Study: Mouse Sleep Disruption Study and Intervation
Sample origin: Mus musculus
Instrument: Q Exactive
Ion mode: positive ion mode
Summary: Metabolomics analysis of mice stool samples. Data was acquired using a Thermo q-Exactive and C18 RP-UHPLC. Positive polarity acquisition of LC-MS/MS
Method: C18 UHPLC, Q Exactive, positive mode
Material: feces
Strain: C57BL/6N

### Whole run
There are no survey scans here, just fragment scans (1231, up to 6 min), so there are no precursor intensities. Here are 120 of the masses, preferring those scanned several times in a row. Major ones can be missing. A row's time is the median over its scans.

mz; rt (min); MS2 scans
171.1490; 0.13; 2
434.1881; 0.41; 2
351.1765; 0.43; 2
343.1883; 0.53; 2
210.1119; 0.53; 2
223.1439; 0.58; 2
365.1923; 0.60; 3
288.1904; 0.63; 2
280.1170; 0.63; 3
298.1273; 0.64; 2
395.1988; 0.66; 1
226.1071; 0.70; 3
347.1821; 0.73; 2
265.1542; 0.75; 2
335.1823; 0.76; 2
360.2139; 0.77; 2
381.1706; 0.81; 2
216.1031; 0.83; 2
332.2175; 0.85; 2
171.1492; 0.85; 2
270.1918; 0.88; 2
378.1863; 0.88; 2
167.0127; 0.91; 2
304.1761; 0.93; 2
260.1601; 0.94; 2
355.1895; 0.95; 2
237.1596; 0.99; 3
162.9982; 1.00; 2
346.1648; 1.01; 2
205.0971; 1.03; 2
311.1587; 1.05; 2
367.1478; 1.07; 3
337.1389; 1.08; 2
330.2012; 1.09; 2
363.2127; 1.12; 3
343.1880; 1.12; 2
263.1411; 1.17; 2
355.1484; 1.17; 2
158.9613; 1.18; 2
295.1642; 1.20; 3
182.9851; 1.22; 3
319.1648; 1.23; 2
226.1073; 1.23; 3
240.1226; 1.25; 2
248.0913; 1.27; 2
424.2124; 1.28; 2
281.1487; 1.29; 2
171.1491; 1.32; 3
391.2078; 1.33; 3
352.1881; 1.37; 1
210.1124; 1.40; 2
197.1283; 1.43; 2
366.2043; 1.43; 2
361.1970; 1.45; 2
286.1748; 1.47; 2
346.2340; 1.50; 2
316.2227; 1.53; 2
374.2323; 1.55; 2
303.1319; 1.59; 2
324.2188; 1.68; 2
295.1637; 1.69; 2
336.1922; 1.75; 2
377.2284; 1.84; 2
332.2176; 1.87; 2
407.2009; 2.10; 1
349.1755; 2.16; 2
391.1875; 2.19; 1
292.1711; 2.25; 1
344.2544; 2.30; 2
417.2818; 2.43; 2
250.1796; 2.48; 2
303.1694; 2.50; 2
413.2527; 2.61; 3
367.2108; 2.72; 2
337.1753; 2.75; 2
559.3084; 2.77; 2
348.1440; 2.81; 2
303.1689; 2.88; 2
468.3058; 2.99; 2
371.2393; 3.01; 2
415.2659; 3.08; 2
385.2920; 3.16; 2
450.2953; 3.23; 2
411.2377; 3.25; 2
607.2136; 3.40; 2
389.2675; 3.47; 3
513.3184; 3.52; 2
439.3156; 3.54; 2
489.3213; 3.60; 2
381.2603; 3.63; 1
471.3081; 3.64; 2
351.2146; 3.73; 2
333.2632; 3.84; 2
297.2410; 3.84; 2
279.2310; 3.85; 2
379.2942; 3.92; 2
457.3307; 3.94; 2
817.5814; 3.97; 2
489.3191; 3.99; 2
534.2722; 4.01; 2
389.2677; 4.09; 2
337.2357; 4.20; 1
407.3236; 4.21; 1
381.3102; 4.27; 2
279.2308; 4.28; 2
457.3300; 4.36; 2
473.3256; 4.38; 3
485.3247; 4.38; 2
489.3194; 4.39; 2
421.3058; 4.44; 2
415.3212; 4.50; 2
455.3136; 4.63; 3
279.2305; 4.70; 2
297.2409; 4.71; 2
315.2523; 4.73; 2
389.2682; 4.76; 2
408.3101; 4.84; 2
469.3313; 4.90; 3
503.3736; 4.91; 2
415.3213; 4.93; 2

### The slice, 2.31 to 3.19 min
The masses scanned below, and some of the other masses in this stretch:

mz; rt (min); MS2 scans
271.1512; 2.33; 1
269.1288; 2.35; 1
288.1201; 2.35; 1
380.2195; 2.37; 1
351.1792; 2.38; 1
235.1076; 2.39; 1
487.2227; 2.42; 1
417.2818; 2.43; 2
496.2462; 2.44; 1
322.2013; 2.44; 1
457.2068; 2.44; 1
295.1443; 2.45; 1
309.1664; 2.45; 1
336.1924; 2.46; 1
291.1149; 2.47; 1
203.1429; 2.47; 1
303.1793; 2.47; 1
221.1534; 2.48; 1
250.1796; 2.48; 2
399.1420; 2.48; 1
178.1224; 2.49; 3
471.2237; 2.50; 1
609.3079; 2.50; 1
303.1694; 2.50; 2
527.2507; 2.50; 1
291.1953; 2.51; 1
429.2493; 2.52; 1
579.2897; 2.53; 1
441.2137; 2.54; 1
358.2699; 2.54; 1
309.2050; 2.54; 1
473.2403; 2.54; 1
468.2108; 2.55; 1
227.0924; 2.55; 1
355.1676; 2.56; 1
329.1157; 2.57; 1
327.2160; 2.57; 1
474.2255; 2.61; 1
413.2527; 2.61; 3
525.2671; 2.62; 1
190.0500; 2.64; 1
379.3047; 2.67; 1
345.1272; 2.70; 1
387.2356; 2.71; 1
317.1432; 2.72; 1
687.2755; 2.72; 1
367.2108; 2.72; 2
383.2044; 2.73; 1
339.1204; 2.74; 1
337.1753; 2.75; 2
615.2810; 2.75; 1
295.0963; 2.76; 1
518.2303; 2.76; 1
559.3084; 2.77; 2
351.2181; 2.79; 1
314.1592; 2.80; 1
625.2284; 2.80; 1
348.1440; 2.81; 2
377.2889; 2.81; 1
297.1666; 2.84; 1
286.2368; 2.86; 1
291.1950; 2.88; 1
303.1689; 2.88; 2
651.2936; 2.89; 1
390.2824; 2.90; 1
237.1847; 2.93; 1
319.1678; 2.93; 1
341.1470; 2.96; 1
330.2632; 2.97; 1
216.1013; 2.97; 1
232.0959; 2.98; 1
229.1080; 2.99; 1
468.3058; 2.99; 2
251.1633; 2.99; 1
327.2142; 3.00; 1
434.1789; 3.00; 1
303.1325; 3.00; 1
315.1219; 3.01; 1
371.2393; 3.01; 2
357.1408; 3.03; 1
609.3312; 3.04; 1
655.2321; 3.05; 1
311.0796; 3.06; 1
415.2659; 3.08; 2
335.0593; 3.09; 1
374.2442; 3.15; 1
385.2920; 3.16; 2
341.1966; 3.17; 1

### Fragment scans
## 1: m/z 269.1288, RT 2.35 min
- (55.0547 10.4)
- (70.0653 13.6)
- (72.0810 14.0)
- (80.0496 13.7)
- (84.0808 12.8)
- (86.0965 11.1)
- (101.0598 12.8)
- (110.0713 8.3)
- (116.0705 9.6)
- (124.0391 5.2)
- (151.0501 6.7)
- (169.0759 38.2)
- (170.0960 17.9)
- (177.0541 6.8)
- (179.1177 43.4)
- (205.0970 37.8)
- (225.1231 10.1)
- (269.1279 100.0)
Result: Low-mass fragments fit 170.0960 C12H12N+, 116.0705 C5H10NO2+, 86.0965 C5H12N+, 84.0808 C5H10N+, 80.0496 C5H6N+, 72.0810 C4H10N+, 70.0653 C4H8N+, 55.0547 C4H7+. Ranked ion formulas (unconfirmed): C16H17N2O2+, score 0.13. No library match.

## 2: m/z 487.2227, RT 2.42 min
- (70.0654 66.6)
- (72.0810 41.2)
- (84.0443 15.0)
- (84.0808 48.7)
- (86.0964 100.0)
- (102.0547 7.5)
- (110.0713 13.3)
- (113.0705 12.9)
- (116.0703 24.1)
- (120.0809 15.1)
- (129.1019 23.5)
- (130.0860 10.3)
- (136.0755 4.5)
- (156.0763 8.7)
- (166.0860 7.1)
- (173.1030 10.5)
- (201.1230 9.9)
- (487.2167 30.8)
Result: Low-mass fragments fit 120.0809 C8H10N+, 116.0703 C5H10NO2+, 113.0705 C5H9N2O+, 102.0547 C4H8NO2+, 86.0964 C5H12N+, 84.0808 C5H10N+, 84.0443 C4H6NO+, 72.0810 C4H10N+, 70.0654 C4H8N+. No confident formula. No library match.

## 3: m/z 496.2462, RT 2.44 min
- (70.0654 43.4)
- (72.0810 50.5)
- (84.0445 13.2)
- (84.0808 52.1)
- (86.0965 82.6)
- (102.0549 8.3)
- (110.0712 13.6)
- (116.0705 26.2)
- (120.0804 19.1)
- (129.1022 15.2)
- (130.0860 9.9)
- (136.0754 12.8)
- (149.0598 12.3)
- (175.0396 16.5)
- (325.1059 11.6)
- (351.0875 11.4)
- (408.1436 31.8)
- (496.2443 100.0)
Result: Best ion formula, uncertain: C27H34N3O6+.
Structure candidates for C27H33N3O6 [M+H]+, most likely first: COc1c2ccc(c1OC)Oc1cc(ccc1O)C=CC(=O)NCCCNCCCCNC(=O)C=C2, p=9% | COc1cc2cc(OC)c1C=CC(=O)NCCCCNCCCNC(=O)C=Cc1ccc(O)c(c1)O2, p=5% | COc1cc2ccc1Oc1cc(cc(OC)c1O)C=CC(=O)NCCCCNCCCNC(=O)C=C2 (in silico), p=4% | something else, p=82%
Assigned peaks: 70.0654: C4H8N+ | 72.0810: C4H10N+ | 84.0445: C4H6NO+ | 84.0808: C5H10N+ | 86.0965: C5H12N+ | 102.0549: C4H8NO2+ | 110.0712: C5H8N3+ | 116.0705: C5H10NO2+ | 120.0804: C8H10N+ | 129.1022: C6H13N2O+ | 136.0754: C8H10NO+ | 149.0598: C9H9O2+ | 175.0396: C10H7O3+ | 325.1059: C19H17O5+ | 351.0875: C20H15O6+ | 408.1436: C23H22NO6+ | 496.2443: C27H34N3O6+ precursor

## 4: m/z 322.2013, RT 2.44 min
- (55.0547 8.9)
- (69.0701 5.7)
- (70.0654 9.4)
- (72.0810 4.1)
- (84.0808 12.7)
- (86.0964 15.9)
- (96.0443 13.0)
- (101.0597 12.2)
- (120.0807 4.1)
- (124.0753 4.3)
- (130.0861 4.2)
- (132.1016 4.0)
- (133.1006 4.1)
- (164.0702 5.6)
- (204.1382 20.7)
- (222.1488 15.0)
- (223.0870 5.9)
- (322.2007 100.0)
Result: Best ion formula, uncertain: C18H28NO4+. A better scan would help confirm this.
Assigned peaks: 55.0547: C4H7+ | 69.0701: C5H9+ | 70.0654: C4H8N+ | 72.0810: C4H10N+ | 84.0808: C5H10N+ | 86.0964: C5H12N+ | 96.0443: C5H6NO+ | 101.0597: C5H9O2+ | 120.0807: C8H10N+ | 124.0753: C7H10NO+ | 132.1016: C6H14NO2+ | 133.1006: C10H13+ | 164.0702: C9H10NO2+ | 204.1382: C13H18NO+ | 222.1488: C13H20NO2+ | 322.2007: C18H28NO4+ precursor

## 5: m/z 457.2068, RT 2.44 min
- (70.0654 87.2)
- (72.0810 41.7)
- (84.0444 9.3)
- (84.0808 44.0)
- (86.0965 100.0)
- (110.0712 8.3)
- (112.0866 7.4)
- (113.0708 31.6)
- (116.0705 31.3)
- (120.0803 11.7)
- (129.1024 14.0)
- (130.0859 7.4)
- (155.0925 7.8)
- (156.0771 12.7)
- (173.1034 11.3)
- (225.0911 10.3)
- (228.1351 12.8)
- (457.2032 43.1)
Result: Low-mass fragments fit 120.0803 C8H10N+, 116.0705 C5H10NO2+, 113.0708 C5H9N2O+, 86.0965 C5H12N+, 84.0808 C5H10N+, 84.0444 C4H6NO+, 72.0810 C4H10N+, 70.0654 C4H8N+. Ranked ion formulas (unconfirmed): C23H29N4O6+, score 0.15. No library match.

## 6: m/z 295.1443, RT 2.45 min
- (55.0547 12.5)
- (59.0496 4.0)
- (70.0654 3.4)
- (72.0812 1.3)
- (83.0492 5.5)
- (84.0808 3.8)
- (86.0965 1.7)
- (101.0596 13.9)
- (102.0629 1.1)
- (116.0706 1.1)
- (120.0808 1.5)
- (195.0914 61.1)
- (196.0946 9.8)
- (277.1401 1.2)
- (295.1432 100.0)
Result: Tentatively 5-(2-phenylbenzimidazol-1-yl)pentanoic acid, O=C(O)CCCCn1c(-c2ccccc2)nc2ccccc21 (C18H18N2O2, [M+H]+).
Structure candidates for C18H18N2O2 [M+H]+, most likely first: 5-(2-phenylbenzimidazol-1-yl)pentanoic acid, O=C(O)CCCCn1c(-c2ccccc2)nc2ccccc21, p=62% | 5-(acridin-9-ylamino)pentanoic acid, O=C(O)CCCCNc1c2ccccc2nc2ccccc12, p=3% | something else, p=35%
Assigned peaks: 55.0547: C4H7+ | 59.0496: C3H7O+ | 70.0654: C4H8N+ | 83.0492: C5H7O+ | 84.0808: C5H10N+ | 101.0596: C5H9O2+ | 195.0914: C13H11N2+ | 295.1432: C18H19N2O2+ precursor

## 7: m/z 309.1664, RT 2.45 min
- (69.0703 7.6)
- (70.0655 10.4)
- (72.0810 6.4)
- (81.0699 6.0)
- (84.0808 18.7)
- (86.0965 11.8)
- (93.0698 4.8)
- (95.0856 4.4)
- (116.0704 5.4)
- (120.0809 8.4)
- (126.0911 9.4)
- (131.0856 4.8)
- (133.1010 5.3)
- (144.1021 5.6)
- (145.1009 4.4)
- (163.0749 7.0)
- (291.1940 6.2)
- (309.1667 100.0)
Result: Low-mass fragments fit 145.1009 C11H13+, 144.1021 C7H14NO2+, 133.1010 C10H13+, 131.0856 C10H11+, 116.0704 C5H10NO2+, 95.0856 C7H11+, 93.0698 C7H9+, 86.0965 C5H12N+, 84.0808 C5H10N+, 81.0699 C6H9+, 72.0810 C4H10N+, 70.0655 C4H8N+, 69.0703 C5H9+. Ranked ion formulas (unconfirmed): C12H25N2O7+, score 0.23. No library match.

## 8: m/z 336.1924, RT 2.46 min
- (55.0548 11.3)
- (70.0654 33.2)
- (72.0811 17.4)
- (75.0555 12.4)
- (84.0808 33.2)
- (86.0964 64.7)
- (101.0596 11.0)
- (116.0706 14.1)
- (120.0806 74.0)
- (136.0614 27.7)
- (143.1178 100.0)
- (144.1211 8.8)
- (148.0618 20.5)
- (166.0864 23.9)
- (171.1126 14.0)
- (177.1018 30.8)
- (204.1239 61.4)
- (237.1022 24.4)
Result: Best ion formula, uncertain: C17H26N3O4+. A better scan would help confirm this.
Structure candidates for C17H25N3O4 [M+H]+, most likely first: Leu-Gly-Phe, CC(C)CC(N)C(=O)NCC(=O)NC(Cc1ccccc1)C(=O)O, p=15% | Gly-Leu-Phe, CC(C)CC(NC(=O)CN)C(=O)NC(Cc1ccccc1)C(=O)O, p=6% | something else, p=79%
Assigned peaks: 55.0548: C4H7+ | 70.0654: C4H8N+ | 72.0811: C4H10N+ | 75.0555: C2H7N2O+ | 84.0808: C5H10N+ | 86.0964: C5H12N+ | 101.0596: C5H9O2+ | 116.0706: C5H10NO2+ | 120.0806: C8H10N+ | 143.1178: C7H15N2O+ | 166.0864: C9H12NO2+ | 171.1126: C8H15N2O2+ | 177.1018: C10H13N2O+ | 204.1239: C9H18NO4+ | 237.1022: C15H13N2O+

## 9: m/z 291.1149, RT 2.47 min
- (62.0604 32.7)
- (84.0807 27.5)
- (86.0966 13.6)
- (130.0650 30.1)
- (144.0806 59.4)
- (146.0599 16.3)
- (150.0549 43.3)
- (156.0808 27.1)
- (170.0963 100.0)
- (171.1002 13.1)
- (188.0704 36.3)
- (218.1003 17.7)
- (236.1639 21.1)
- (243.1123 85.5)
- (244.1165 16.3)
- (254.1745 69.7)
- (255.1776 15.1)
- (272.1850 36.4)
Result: Likely calcium adduct ion: CaC9H23N4O2S+.

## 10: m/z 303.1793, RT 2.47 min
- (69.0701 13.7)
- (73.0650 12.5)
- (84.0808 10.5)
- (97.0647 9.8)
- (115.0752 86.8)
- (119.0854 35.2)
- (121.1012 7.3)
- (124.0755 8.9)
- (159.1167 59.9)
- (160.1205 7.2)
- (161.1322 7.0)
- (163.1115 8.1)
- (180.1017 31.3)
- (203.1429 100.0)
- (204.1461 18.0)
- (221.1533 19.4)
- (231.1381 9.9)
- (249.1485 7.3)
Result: Low-mass fragments fit 161.1322 C12H17+, 159.1167 C12H15+, 121.1012 C9H13+, 119.0854 C9H11+, 84.0808 C5H10N+, 69.0701 C5H9+. No confident formula. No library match.

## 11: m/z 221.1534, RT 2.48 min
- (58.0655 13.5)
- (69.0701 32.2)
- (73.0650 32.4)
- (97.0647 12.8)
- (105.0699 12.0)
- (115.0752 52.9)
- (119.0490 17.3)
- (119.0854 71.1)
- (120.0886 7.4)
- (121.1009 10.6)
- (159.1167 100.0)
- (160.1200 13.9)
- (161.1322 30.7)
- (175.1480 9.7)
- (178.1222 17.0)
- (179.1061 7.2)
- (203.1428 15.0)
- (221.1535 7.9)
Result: Likely formula C14H20O2 ([M+H]+, ion C14H21O2+).
Assigned peaks: 69.0701: C5H9+ | 73.0650: C4H9O+ | 97.0647: C6H9O+ | 105.0699: C8H9+ | 115.0752: C6H11O2+ | 119.0490: C8H7O+ | 119.0854: C9H11+ | 121.1009: C9H13+ | 159.1167: C12H15+ | 161.1322: C12H17+ | 175.1480: C13H19+ | 179.1061: C11H15O2+ | 203.1428: C14H19O+ | 221.1535: C14H21O2+ precursor

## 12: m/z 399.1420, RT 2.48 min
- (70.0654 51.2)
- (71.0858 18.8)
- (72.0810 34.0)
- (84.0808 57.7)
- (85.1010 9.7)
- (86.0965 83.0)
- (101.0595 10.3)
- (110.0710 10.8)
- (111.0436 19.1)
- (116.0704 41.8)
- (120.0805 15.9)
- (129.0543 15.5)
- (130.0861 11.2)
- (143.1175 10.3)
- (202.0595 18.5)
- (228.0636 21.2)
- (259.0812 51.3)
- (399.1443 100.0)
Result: Low-mass fragments fit 120.0805 C8H10N+, 116.0704 C5H10NO2+, 86.0965 C5H12N+, 85.1010 C6H13+, 84.0808 C5H10N+, 72.0810 C4H10N+, 71.0858 C5H11+, 70.0654 C4H8N+. No confident formula. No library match.

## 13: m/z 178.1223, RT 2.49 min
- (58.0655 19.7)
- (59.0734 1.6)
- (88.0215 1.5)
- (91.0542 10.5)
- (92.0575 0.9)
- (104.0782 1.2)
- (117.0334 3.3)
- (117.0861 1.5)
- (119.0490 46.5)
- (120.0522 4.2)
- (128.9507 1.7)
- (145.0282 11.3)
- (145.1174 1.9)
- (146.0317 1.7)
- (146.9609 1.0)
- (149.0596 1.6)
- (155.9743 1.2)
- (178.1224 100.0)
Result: Likely formula C11H16NO ([M]+, ion C11H16NO+). A better scan would help confirm this.
Structure candidates for C11H16NO [M]+, most likely first: (3-formylphenyl)methyl-trimethylazanium, C[N+](C)(C)Cc1cccc(C=O)c1, p=23% | trimethyl(phenacyl)azanium, C[N+](C)(C)CC(=O)c1ccccc1, p=13% | (2-formylphenyl)methyl-trimethylazanium, C[N+](C)(C)Cc1ccccc1C=O, p=8% | (4-formylphenyl)methyl-trimethylazanium, C[N+](C)(C)Cc1ccc(C=O)cc1, p=3% | something else, p=53%
Assigned peaks: 58.0655: C3H8N+ | 91.0542: C7H7+ | 119.0490: C8H7O+ | 178.1224: C11H16NO+ precursor

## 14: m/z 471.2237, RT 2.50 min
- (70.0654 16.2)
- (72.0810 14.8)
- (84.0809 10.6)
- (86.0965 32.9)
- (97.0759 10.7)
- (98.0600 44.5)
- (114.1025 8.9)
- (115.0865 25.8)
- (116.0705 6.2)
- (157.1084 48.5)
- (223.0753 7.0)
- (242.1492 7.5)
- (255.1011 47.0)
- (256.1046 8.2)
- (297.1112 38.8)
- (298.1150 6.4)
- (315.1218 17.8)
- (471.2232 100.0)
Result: Low-mass fragments fit 116.0705 C5H10NO2+, 115.0865 C5H11N2O+, 97.0759 C5H9N2+, 86.0965 C5H12N+, 84.0809 C5H10N+, 72.0810 C4H10N+, 70.0654 C4H8N+. No confident formula. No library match.

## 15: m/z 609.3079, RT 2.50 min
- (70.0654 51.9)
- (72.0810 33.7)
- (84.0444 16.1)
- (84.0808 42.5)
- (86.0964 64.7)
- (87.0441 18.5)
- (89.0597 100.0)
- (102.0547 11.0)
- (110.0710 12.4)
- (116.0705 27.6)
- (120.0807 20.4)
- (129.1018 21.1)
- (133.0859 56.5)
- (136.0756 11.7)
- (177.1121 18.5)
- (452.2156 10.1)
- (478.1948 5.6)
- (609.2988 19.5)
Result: Best ion formula, uncertain: C29H45N4O10+. A better scan would help confirm this.
Assigned peaks: 70.0654: C4H8N+ | 72.0810: C4H10N+ | 84.0444: C4H6NO+ | 84.0808: C5H10N+ | 86.0964: C5H12N+ | 87.0441: C4H7O2+ | 89.0597: C4H9O2+ | 102.0547: C4H8NO2+ | 110.0710: C5H8N3+ | 116.0705: C5H10NO2+ | 120.0807: C8H10N+ | 129.1018: C6H13N2O+ | 133.0859: C6H13O3+ | 136.0756: C8H10NO+ | 452.2156: C22H32N2O8+• | 478.1948: C26H28N3O6+

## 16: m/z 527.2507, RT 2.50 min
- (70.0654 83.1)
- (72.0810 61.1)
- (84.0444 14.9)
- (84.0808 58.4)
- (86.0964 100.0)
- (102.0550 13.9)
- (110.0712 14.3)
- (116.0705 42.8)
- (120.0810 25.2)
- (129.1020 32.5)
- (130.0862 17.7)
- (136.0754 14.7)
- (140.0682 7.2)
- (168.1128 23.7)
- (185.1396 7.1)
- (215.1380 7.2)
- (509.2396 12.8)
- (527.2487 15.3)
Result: Neutral losses: H2O to 509.2396. Low-mass fragments fit 120.0810 C8H10N+, 116.0705 C5H10NO2+, 102.0550 C4H8NO2+, 86.0964 C5H12N+, 84.0808 C5H10N+, 84.0444 C4H6NO+, 72.0810 C4H10N+, 70.0654 C4H8N+. No confident formula. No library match.

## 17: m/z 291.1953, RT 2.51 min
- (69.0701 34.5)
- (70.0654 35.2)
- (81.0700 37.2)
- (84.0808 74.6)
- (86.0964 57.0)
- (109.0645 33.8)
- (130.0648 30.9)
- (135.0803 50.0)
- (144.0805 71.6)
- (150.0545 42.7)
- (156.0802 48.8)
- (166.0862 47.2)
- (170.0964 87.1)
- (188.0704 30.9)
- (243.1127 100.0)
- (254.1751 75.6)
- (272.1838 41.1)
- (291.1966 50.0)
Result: Low-mass fragments fit 86.0964 C5H12N+, 84.0808 C5H10N+, 81.0700 C6H9+, 70.0654 C4H8N+, 69.0701 C5H9+. No confident formula. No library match.

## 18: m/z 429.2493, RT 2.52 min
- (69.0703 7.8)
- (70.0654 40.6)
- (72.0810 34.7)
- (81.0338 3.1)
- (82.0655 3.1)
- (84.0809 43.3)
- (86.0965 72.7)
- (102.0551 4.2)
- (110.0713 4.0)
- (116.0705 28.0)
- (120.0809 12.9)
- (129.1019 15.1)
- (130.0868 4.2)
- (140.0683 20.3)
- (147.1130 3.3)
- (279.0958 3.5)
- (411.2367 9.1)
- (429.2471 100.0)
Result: Ranked ion formulas (unconfirmed): C23H33N4O4+, score 0.51. If right, neutral C23H32N4O4, [M+H]+. Assuming C23H33N4O4+: fragments: 411.2367 C23H31N4O3+, 147.1130 C6H15N2O2+, 129.1019 C6H13N2O+, 120.0809 C8H10N+, 116.0705 C5H10NO2+, 110.0713 C5H8N3+, 102.0551 C4H8NO2+, 86.0965 C5H12N+, 84.0809 C5H10N+, 82.0655 C5H8N+, 81.0338 C5H5O+, 72.0810 C4H10N+, 70.0654 C4H8N+, 69.0703 C5H9+. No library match.

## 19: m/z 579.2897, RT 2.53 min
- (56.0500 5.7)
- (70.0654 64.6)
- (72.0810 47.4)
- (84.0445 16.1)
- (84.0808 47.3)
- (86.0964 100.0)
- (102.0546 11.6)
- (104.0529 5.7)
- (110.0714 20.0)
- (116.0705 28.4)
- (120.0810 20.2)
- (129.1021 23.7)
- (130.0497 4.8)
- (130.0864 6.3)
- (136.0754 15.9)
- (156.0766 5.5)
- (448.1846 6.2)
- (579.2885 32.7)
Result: Low-mass fragments fit 120.0810 C8H10N+, 116.0705 C5H10NO2+, 102.0546 C4H8NO2+, 86.0964 C5H12N+, 84.0808 C5H10N+, 84.0445 C4H6NO+, 72.0810 C4H10N+, 70.0654 C4H8N+, 56.0500 C3H6N+. No confident formula. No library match.

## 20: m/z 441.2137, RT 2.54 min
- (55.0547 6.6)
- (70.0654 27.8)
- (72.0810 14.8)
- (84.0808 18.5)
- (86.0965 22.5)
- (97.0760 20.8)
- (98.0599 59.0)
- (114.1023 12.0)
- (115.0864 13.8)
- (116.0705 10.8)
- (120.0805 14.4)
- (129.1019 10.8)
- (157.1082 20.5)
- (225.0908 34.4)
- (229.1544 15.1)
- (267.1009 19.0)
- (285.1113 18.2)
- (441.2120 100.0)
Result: Likely formula C23H28N4O5 ([M+H]+, ion C23H29N4O5+).
Structure candidates for C23H28N4O5 [M+H]+, most likely first: N=C(N)NCCCCNC(=O)C1c2cc(CCC(=O)O)ccc2OC1c1ccc(O)cc1 (in silico), p=13% | N=C(N)NCCCCNC(=O)C1C(c2ccc(O)cc2)C(C(=O)O)C1c1ccc(O)cc1 (in silico), p=3% | something else, p=84%
Assigned peaks: 55.0547: C4H7+ | 70.0654: C4H8N+ | 72.0810: C4H10N+ | 84.0808: C5H10N+ | 86.0965: C5H12N+ | 97.0760: C5H9N2+ | 98.0599: C5H8NO+ | 114.1023: C5H12N3+ | 115.0864: C5H11N2O+ | 116.0705: C5H10NO2+ | 120.0805: C8H10N+ | 129.1019: C6H13N2O+ | 157.1082: C6H13N4O+ | 225.0908: C15H13O2+ | 229.1544: C11H21N2O3+ | 267.1009: C17H15O3+ | 285.1113: C17H17O4+ | 441.2120: C23H29N4O5+ precursor

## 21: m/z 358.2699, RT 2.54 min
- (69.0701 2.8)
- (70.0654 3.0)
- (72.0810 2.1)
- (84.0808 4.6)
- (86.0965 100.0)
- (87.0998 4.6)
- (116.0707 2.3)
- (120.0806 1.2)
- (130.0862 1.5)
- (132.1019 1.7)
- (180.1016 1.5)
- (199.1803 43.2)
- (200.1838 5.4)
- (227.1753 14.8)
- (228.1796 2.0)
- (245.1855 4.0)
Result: Likely formula C18H35N3O4 ([M+H]+, ion C18H36N3O4+).
Structure candidates for C18H35N3O4 [M+H]+, most likely first: Leu-leu-leu, CC(C)CC(N)C(=O)NC(CC(C)C)C(=O)NC(CC(C)C)C(=O)O, p=15% | Ile-Ile-Ile, CCC(C)C(N)C(=O)NC(C(=O)NC(C(=O)O)C(C)CC)C(C)CC, p=4% | something else, p=81%
Assigned peaks: 84.0808: C5H10N+ | 86.0965: C5H12N+ | 199.1803: C11H23N2O+ | 227.1753: C12H23N2O2+ | 245.1855: C12H25N2O3+

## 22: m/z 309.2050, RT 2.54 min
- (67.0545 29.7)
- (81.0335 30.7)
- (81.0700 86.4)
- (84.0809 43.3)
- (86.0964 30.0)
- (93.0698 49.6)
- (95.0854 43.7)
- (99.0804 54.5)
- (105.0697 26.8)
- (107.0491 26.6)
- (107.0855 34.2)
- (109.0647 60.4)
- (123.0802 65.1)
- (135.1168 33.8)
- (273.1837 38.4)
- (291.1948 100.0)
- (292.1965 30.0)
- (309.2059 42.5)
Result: Neutral losses: H2O to 291.1948, 2 H2O to 273.1837. Low-mass fragments fit 135.1168 C10H15+, 107.0855 C8H11+, 105.0697 C8H9+, 95.0854 C7H11+, 93.0698 C7H9+, 86.0964 C5H12N+, 84.0809 C5H10N+, 81.0700 C6H9+, 67.0545 C5H7+. No confident formula. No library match.

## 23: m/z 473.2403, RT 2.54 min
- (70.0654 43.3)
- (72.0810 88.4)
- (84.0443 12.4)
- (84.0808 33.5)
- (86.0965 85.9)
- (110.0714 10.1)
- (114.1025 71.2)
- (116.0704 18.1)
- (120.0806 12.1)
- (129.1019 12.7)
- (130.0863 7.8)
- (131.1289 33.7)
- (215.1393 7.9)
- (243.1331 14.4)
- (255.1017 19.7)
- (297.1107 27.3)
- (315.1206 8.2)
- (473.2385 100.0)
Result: Likely formula C24H32N4O6 ([M+H]+, ion C24H33N4O6+). A better scan would help confirm this.
Assigned peaks: 70.0654: C4H8N+ | 72.0810: C4H10N+ | 84.0443: C4H6NO+ | 84.0808: C5H10N+ | 86.0965: C5H12N+ | 110.0714: C5H8N3+ | 114.1025: C5H12N3+ | 116.0704: C5H10NO2+ | 120.0806: C8H10N+ | 129.1019: C6H13N2O+ | 131.1289: C5H15N4+ | 215.1393: C10H19N2O3+ | 243.1331: C11H19N2O4+ | 255.1017: C16H15O3+ | 473.2385: C24H33N4O6+ precursor

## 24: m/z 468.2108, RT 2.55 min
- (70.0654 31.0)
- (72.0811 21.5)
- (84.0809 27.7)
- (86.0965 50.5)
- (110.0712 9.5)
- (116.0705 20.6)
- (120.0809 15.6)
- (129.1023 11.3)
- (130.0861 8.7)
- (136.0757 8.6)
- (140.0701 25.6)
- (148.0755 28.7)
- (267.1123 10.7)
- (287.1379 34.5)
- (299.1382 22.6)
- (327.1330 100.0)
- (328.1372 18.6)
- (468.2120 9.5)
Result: Best ion formula, uncertain: C23H31N3NaO6+. Another ion of the same compound would help confirm this.
Assigned peaks: 70.0654: C4H8N+ | 72.0811: C4H10N+ | 84.0809: C5H10N+ | 86.0965: C5H12N+ | 110.0712: C5H8N3+ | 116.0705: C5H10NO2+ | 120.0809: C8H10N+ | 129.1023: C6H13N2O+ | 136.0757: C8H10NO+ | 140.0701: C7H10NO2+ | 148.0755: C9H10NO+ | 267.1123: C16H15N2O2+ | 468.2120: C23H31N3NaO6+ precursor

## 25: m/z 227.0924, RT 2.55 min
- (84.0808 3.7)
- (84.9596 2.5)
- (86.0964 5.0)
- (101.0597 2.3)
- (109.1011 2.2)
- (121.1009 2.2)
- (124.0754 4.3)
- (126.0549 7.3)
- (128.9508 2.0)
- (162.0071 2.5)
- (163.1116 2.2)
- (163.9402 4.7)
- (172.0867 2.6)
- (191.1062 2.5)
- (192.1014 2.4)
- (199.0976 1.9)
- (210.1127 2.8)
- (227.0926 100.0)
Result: Neutral losses: CO to 199.0976. Low-mass fragments fit 121.1009 C9H13+, 109.1011 C8H13+, 86.0964 C5H12N+, 84.0808 C5H10N+. No confident formula. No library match.

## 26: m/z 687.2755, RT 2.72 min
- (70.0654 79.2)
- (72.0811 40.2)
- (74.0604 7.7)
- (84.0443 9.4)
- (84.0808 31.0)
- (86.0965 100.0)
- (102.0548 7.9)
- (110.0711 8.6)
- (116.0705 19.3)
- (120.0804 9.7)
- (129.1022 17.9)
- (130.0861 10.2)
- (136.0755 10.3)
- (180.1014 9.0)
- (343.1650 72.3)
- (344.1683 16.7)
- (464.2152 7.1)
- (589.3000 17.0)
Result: Neutral losses: H3PO4 to 589.3000. Low-mass fragments fit 120.0804 C8H10N+, 116.0705 C5H10NO2+, 102.0548 C4H8NO2+, 86.0965 C5H12N+, 84.0808 C5H10N+, 84.0443 C4H6NO+, 74.0604 C3H8NO+, 72.0811 C4H10N+, 70.0654 C4H8N+. No confident formula. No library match.

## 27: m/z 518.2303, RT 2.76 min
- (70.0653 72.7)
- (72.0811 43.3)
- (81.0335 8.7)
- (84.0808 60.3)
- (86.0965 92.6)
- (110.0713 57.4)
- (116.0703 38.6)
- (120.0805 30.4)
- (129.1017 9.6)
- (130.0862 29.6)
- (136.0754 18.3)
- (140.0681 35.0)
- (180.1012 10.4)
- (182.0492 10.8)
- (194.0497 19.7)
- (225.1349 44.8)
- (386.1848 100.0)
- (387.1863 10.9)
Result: Low-mass fragments fit 120.0805 C8H10N+, 116.0703 C5H10NO2+, 86.0965 C5H12N+, 84.0808 C5H10N+, 72.0811 C4H10N+, 70.0653 C4H8N+. No confident formula. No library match.

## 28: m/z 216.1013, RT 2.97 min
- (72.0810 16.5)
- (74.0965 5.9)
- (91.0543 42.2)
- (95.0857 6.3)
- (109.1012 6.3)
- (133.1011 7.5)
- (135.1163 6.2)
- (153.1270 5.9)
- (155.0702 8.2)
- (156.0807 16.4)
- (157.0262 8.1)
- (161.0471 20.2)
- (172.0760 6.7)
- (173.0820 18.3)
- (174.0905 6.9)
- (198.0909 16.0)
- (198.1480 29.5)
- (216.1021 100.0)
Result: Ion formula C13H14NO2+; adduct and structure open. A better scan would help confirm this.
Assigned peaks: 91.0543: C7H7+ | 95.0857: C7H11+ | 133.1011: C10H13+ | 156.0807: C11H10N+ | 161.0471: C9H7NO2+• | 172.0760: C11H10NO+ | 174.0905: C11H12NO+ | 198.0909: C13H12NO+ | 216.1021: C13H14NO2+ precursor

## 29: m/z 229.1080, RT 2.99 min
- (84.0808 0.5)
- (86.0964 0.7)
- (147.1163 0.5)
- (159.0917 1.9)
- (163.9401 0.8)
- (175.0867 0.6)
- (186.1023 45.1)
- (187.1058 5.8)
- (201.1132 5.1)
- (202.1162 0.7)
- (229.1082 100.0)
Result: Likely formula C12H12N4O ([M+H]+, ion C12H13N4O+).
Structure candidates for C12H12N4O [M+H]+, most likely first: CC1(C)CC2(C)OC(=N)C1(C#N)C2(C#N)C#N, p=39% | something else, p=61%
Assigned peaks: 159.0917: C10H11N2+ | 186.1023: C11H12N3+ | 201.1132: C11H13N4+ | 229.1082: C12H13N4O+ precursor

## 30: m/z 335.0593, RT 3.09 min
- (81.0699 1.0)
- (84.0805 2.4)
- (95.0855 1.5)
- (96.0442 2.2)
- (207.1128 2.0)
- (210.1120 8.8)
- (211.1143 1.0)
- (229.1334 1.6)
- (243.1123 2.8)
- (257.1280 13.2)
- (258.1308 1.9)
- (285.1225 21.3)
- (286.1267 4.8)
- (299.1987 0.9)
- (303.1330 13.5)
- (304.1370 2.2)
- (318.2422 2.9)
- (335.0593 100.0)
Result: Low-mass fragments fit 95.0855 C7H11+, 84.0805 C5H10N+. No confident formula. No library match.

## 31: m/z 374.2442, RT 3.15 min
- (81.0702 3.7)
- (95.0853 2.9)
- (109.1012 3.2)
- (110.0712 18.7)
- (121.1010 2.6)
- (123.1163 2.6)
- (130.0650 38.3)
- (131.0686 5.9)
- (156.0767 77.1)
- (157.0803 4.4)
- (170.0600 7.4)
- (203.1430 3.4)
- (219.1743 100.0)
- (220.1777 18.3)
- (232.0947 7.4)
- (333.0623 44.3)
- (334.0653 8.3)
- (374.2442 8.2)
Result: Likely formula C21H31N3O3 ([M+H]+, ion C21H32N3O3+).
Structure candidates for C21H31N3O3 [M+H]+, most likely first: CC(C)(C)c1cc(CNC(Cc2cnc[nH]2)C(=O)O)cc(C(C)(C)C)c1O (in silico), p=12% | CC(C)=CCCC(C)=CCCC(C)=CC(=O)NC(Cc1cnc[nH]1)C(=O)O (in silico), p=3% | something else, p=85%
Assigned peaks: 110.0712: C5H8N3+ | 130.0650: C9H8N+ | 156.0767: C6H10N3O2+ | 170.0600: C11H8NO+ | 219.1743: C15H23O+ | 374.2442: C21H32N3O3+ precursor

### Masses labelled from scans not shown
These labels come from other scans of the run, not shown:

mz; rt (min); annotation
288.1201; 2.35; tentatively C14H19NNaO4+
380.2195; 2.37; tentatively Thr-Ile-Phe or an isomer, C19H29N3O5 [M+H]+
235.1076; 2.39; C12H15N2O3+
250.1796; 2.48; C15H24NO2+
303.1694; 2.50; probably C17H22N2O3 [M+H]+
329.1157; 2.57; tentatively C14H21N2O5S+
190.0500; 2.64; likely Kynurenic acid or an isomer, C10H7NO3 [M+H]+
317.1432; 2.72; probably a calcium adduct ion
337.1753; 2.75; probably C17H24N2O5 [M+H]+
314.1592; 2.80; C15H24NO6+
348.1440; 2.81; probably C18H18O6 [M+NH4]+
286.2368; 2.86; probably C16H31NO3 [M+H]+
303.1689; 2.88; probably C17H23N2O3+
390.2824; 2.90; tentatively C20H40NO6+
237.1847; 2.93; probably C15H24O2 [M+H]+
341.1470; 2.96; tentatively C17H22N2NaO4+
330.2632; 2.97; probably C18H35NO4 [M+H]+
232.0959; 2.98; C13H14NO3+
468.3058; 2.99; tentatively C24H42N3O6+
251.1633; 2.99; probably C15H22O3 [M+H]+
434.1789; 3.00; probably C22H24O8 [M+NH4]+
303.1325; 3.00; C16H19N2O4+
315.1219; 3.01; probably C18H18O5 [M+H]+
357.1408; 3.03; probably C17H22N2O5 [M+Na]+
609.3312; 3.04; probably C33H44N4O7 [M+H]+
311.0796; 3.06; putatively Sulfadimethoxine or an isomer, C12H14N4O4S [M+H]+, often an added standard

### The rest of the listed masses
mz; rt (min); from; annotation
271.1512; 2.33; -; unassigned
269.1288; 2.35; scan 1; unassigned
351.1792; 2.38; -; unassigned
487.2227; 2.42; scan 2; unassigned
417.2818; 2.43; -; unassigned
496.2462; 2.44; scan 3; tentatively C27H34N3O6+
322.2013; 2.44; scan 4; tentatively C18H28NO4+
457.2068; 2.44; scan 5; unassigned
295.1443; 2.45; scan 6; tentatively 5-(2-phenylbenzimidazol-1-yl)pentanoic acid, C18H18N2O2 [M+H]+
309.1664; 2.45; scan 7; unassigned
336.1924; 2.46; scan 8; tentatively C17H26N3O4+
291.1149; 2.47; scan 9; probably a calcium adduct ion
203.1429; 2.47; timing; probably [M+H-H2O]+ of the molecule that gives 221.1534 (C14H20O2)
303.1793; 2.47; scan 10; unassigned
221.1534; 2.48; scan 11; probably C14H20O2 [M+H]+
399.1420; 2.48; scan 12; unassigned
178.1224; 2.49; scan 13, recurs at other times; probably C11H16NO [M]+ (perhaps background, or a peak's tail)
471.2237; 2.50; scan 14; unassigned
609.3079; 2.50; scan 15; tentatively C29H45N4O10+
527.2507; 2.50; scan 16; unassigned
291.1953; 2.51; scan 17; unassigned
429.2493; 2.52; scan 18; unassigned
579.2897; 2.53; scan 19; unassigned
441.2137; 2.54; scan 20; probably C23H28N4O5 [M+H]+
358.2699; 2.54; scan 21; probably C18H35N3O4 [M+H]+
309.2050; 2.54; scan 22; unassigned
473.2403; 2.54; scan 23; probably C24H32N4O6 [M+H]+
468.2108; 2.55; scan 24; tentatively C23H31N3NaO6+
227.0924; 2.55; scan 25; unassigned
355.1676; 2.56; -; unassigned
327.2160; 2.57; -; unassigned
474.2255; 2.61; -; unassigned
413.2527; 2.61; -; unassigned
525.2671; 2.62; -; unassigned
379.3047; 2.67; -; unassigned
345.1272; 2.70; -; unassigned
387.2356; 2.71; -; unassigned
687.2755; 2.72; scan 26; unassigned
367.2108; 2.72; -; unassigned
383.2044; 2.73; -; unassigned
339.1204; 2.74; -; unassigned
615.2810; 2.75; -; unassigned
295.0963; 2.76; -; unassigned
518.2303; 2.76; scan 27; unassigned
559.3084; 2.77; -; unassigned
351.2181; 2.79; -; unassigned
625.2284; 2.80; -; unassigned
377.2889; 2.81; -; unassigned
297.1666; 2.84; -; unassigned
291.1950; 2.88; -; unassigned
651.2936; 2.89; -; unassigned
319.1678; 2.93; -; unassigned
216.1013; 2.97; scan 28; probably C13H14NO2+
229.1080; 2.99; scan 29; probably C12H12N4O [M+H]+
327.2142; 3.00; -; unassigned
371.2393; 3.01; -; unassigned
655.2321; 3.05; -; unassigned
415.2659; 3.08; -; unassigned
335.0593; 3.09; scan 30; unassigned
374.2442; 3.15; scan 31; probably C21H31N3O3 [M+H]+
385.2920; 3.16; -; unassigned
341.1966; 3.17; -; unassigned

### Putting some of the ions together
- At 2.48 min, 2 masses probably come from one molecule, C14H20O2: 221.1534 [M+H]+ and 203.1429 [M+H-H2O]+.